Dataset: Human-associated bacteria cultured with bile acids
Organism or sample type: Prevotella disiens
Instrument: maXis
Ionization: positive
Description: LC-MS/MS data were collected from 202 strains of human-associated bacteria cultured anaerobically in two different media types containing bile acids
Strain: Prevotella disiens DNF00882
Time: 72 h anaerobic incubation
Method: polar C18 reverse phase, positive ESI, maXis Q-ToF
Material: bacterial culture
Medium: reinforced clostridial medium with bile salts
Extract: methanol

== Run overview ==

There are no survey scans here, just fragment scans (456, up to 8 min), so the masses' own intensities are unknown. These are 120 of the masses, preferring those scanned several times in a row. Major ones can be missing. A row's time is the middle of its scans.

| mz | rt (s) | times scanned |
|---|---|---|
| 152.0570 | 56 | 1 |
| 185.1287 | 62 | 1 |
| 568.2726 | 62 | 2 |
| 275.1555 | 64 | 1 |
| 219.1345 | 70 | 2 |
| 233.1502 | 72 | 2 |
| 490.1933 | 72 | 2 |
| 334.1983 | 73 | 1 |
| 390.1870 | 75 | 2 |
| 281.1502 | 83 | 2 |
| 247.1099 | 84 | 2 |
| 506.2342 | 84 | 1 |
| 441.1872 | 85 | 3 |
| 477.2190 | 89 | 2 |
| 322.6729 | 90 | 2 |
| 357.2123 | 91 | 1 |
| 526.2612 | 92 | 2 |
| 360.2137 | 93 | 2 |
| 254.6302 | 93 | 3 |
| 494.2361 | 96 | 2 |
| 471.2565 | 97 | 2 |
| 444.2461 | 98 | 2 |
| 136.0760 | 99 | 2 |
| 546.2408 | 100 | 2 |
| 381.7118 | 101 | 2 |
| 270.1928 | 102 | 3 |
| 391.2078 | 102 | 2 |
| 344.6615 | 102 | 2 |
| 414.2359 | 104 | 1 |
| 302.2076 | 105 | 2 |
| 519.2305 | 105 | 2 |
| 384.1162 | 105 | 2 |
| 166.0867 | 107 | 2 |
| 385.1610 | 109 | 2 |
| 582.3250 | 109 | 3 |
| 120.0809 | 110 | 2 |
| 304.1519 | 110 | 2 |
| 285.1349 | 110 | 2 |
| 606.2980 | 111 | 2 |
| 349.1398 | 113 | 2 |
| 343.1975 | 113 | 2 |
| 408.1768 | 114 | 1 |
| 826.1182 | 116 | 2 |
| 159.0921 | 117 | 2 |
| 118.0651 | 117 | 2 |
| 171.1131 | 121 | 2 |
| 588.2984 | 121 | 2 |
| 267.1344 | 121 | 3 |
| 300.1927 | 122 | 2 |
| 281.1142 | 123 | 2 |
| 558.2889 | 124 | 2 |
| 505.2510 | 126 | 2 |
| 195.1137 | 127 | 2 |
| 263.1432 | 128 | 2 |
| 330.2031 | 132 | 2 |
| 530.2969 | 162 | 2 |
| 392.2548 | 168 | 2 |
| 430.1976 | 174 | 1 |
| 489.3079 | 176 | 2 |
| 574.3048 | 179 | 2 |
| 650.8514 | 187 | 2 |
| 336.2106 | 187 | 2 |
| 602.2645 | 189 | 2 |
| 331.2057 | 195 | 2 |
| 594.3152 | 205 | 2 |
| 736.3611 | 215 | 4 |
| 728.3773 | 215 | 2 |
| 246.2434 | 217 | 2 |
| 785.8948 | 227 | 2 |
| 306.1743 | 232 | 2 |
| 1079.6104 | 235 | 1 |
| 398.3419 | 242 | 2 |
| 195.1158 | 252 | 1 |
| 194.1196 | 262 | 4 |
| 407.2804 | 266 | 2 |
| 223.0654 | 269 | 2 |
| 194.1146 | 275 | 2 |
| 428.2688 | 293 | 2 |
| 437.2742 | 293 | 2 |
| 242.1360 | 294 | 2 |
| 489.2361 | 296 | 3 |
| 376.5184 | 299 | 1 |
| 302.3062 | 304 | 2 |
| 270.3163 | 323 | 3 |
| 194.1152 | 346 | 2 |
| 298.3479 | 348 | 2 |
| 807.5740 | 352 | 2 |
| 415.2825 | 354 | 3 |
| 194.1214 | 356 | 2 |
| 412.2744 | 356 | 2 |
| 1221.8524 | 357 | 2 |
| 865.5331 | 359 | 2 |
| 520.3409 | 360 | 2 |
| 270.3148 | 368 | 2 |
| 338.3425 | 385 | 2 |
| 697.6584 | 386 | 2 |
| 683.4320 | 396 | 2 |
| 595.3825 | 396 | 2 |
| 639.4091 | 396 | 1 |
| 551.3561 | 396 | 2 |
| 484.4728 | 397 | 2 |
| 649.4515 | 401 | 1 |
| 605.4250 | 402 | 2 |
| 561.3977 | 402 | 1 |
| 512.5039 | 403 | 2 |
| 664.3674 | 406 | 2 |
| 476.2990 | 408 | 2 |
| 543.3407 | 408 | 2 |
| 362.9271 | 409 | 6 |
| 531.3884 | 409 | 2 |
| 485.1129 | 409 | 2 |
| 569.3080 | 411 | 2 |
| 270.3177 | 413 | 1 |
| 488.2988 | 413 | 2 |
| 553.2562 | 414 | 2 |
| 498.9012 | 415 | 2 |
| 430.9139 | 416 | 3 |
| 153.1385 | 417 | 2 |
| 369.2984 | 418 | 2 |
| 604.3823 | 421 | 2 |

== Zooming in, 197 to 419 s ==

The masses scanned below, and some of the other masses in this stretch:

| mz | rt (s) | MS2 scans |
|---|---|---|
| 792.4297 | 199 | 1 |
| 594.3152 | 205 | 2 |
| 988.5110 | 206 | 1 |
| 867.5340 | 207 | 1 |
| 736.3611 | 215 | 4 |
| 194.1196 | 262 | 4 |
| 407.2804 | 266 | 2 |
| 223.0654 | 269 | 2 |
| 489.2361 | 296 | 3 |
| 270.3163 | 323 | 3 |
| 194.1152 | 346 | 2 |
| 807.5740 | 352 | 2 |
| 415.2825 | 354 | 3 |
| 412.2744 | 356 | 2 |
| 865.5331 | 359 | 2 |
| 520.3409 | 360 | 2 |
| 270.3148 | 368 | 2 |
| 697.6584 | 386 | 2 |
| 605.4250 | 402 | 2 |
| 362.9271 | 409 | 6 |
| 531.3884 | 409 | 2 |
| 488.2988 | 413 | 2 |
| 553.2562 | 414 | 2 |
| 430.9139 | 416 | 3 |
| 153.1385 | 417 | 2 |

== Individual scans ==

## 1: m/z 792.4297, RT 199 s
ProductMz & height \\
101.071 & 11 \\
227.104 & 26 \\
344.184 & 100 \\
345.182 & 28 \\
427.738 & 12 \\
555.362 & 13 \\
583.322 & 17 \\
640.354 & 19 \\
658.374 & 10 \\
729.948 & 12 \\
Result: Low-mass fragments fit 101.071 C4H9N2O+.

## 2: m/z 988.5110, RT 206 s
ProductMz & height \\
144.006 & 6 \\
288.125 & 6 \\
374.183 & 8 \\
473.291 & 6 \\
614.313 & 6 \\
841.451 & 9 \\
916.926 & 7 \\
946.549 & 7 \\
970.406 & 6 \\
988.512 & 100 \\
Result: Best ion formula, uncertain: C48H78NO20+. Confidence 0.53.
Peak assignments: 144.006 = C5H4O5+•; 288.125 = C16H18NO4+; 374.183 = C17H28NO8+; 473.291 = C28H41O6+; 841.451 = C42H67NO16+•; 988.512 = C48H78NO20+ (precursor)

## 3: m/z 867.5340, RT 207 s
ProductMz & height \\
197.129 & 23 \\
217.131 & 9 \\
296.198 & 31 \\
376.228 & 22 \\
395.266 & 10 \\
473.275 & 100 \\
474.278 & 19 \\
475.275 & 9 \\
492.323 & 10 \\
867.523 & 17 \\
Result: Ion C45H71N8O9+, likely [M+H]+ of C45H70N8O9; structure open. Confidence 0.76.
Peak assignments: 197.129 = C10H17N2O2+; 296.198 = C15H26N3O3+; 376.228 = C25H30NO2+; 492.323 = C30H42N3O3+

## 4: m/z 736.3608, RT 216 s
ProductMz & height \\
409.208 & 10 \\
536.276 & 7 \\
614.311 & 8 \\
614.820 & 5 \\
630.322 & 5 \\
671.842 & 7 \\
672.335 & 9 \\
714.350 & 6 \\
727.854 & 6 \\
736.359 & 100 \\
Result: No confident match or formula.

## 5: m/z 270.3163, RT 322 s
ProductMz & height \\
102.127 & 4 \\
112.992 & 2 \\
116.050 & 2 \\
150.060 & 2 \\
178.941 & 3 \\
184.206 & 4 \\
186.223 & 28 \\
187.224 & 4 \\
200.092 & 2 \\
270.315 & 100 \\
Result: Ion formula C18H40N+; adduct and structure open. Confidence 0.98. Class: Organonitrogen compounds.
Peak assignments: 102.127 = C6H16N+; 184.206 = C12H26N+ loss of C6H14; 186.223 = C12H28N+ loss of C6H12; 270.315 = C18H40N+ (precursor)

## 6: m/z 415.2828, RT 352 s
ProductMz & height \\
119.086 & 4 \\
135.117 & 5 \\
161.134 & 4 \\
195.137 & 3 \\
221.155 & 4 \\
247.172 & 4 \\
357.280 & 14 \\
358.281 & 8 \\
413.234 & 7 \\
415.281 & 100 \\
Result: ChenoDeoxyCholic acid, CC(CCC(=O)O)C1CCC2C3C(O)CC4CC(O)CCC4(C)C3CCC12C or a close isomer (C24H40O4, [M+Na]+). Confidence 0.92. Class: Steroids and steroid derivatives.
Peak assignments: 119.086 = C9H11+; 135.117 = C10H15+; 195.137 = C12H19O2+; 357.280 = C24H37O2+; 415.281 = C24H40NaO4+ (precursor)

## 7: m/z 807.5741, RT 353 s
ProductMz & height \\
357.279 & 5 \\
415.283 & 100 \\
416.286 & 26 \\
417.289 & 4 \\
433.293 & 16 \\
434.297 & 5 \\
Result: Elutes with scan 6, and the two masses fit one molecule, C24H40O4, as [M+Na]+ there and [2M+Na]+ here. That would make the ion C48H80NaO8+.
Peak assignments: 357.279 = C24H37O2+

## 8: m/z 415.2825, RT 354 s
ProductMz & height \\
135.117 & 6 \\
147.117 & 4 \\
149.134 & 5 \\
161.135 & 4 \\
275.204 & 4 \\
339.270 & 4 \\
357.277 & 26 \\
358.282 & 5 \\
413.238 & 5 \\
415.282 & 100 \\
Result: Ion formula C24H40NaO4+; adduct and structure open. Confidence 1.00. Class: Steroids and steroid derivatives.
Peak assignments: 135.117 = C10H15+; 147.117 = C11H15+; 339.270 = C24H35O+; 357.277 = C22H38NaO2+ loss of C2H2O2; 415.282 = C24H40NaO4+ (precursor)

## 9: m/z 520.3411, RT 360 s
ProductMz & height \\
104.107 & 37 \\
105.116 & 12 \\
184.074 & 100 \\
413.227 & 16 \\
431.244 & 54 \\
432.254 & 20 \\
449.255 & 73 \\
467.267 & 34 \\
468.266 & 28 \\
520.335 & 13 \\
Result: [M+H]+ of LPC 18:2, C26H50NO7P (rule-based lipid annotation).
Peak assignments: 104.107 = C5H14NO+; 184.074 = C5H15NO4P+; 431.244 = C21H38NO6P+•; 520.335 = C26H51NO7P+ (precursor)

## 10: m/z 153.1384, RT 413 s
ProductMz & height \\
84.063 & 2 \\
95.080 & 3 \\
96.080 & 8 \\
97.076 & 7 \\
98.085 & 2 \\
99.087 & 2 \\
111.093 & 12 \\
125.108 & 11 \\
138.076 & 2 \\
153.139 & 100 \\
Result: Ion formula C9H17N2+; adduct and structure open. Confidence 1.00. Class: Azepanes.
Peak assignments: 97.076 = C5H9N2+ loss of C4H8; 111.093 = C6H11N2+ loss of C3H6; 125.108 = C7H13N2+ loss of C2H4; 153.139 = C9H17N2+ (precursor)

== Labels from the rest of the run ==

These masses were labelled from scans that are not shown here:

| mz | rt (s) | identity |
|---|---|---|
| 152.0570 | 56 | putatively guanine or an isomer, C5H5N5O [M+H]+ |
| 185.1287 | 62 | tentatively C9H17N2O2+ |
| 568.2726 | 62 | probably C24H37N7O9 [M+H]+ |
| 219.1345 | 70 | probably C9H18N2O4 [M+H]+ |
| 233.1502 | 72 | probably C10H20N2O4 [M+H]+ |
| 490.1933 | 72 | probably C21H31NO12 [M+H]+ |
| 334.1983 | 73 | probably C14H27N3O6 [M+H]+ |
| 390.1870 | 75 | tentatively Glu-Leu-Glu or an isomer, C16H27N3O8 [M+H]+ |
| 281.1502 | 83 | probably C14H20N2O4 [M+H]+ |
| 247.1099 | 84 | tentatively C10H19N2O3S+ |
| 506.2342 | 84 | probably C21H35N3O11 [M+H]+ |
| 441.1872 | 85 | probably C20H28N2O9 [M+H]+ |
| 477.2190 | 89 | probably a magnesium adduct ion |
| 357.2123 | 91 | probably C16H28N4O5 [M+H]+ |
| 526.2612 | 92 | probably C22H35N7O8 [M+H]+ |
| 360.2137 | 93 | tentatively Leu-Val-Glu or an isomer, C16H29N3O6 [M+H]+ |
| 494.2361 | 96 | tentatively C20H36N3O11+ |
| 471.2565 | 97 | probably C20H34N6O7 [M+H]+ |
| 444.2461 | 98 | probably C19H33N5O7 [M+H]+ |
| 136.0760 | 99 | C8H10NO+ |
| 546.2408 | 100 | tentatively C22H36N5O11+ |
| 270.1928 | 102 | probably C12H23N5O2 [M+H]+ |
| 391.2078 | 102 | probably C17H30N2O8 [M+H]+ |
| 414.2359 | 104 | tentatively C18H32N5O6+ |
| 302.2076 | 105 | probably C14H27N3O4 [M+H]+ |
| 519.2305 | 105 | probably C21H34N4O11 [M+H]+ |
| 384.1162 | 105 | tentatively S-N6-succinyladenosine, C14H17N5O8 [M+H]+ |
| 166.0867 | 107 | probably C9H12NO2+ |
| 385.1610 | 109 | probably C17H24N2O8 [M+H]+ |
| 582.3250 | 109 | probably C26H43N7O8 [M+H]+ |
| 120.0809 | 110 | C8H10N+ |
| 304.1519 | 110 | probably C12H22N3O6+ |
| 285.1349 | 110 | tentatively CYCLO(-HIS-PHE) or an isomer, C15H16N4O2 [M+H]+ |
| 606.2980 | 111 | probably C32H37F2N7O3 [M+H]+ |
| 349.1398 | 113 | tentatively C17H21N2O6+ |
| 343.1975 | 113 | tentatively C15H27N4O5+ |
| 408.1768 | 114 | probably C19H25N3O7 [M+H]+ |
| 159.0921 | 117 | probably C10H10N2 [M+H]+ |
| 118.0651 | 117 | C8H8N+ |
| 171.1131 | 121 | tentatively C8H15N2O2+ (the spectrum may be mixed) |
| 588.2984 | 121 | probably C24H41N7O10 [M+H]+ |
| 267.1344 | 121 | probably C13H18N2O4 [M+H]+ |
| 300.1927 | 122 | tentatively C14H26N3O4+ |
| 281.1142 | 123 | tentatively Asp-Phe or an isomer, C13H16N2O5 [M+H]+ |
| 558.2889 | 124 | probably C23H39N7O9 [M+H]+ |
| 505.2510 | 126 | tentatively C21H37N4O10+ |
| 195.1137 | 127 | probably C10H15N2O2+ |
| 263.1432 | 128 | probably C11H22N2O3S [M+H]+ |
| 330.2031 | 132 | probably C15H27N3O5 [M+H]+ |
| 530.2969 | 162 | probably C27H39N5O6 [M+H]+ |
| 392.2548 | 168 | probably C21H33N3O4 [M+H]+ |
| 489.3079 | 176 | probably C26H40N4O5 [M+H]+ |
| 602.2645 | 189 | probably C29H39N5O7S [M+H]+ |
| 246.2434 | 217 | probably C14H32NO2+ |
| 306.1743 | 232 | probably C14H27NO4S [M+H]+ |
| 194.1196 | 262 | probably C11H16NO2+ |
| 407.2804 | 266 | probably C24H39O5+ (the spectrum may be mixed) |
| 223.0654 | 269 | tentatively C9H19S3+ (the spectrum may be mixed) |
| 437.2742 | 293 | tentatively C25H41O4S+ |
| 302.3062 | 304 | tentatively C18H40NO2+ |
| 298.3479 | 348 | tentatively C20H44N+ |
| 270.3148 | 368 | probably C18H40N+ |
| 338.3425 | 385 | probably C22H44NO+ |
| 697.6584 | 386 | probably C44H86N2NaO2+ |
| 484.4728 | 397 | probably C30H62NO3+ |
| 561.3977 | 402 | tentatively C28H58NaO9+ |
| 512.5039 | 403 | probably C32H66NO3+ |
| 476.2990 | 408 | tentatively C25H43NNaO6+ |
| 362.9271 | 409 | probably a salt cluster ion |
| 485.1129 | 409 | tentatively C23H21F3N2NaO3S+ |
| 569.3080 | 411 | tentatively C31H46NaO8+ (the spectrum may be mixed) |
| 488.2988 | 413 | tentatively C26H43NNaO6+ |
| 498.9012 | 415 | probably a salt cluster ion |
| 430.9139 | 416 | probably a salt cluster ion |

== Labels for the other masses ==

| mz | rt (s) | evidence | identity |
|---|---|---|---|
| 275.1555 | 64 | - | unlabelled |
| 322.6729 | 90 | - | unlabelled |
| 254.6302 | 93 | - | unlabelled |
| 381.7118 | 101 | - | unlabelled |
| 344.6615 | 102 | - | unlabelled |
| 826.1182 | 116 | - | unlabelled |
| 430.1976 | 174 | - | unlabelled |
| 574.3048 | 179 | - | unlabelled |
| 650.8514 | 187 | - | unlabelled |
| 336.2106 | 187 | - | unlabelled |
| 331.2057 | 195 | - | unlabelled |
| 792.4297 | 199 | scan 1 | unlabelled |
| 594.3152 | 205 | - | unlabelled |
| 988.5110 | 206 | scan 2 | tentatively C48H78NO20+ |
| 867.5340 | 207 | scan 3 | probably C45H70N8O9 [M+H]+ |
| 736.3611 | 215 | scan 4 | unlabelled |
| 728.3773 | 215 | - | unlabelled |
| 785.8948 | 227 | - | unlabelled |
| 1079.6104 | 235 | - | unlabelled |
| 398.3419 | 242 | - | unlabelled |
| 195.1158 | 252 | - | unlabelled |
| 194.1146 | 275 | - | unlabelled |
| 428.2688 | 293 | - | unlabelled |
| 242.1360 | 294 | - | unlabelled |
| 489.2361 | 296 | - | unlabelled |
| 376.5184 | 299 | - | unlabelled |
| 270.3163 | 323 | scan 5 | C18H40N+ |
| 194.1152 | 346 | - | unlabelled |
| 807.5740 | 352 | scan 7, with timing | probably [2M+Na]+ of the molecule that gives 415.2825 (ChenoDeoxyCholic acid or an isomer) |
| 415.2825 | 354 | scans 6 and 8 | ChenoDeoxyCholic acid or an isomer, C24H40O4 [M+Na]+ |
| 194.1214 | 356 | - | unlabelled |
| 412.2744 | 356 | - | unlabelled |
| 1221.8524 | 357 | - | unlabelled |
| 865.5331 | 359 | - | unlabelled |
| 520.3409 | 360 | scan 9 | LPC 18:2, C26H50NO7P [M+H]+ |
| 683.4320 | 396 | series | probably a PEG-type polymer or detergent, one of a series 44.026 Da apart in neutral mass |
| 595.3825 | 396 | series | probably a PEG-type polymer or detergent, one of a series 44.026 Da apart in neutral mass |
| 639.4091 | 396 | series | probably a PEG-type polymer or detergent, one of a series 44.026 Da apart in neutral mass |
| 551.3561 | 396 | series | probably a PEG-type polymer or detergent, one of a series 44.026 Da apart in neutral mass |
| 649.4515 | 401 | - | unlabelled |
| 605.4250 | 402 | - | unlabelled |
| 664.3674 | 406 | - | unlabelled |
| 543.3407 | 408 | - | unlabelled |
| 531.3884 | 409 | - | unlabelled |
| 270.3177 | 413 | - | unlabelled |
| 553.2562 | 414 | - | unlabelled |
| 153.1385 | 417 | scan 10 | C9H17N2+ |
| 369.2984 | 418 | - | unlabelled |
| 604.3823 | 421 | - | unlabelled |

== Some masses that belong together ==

- At 354 s, 2 masses probably come from one molecule, ChenoDeoxyCholic acid or an isomer (C24H40O4): 415.2825 [M+Na]+ and 807.5740 [2M+Na]+.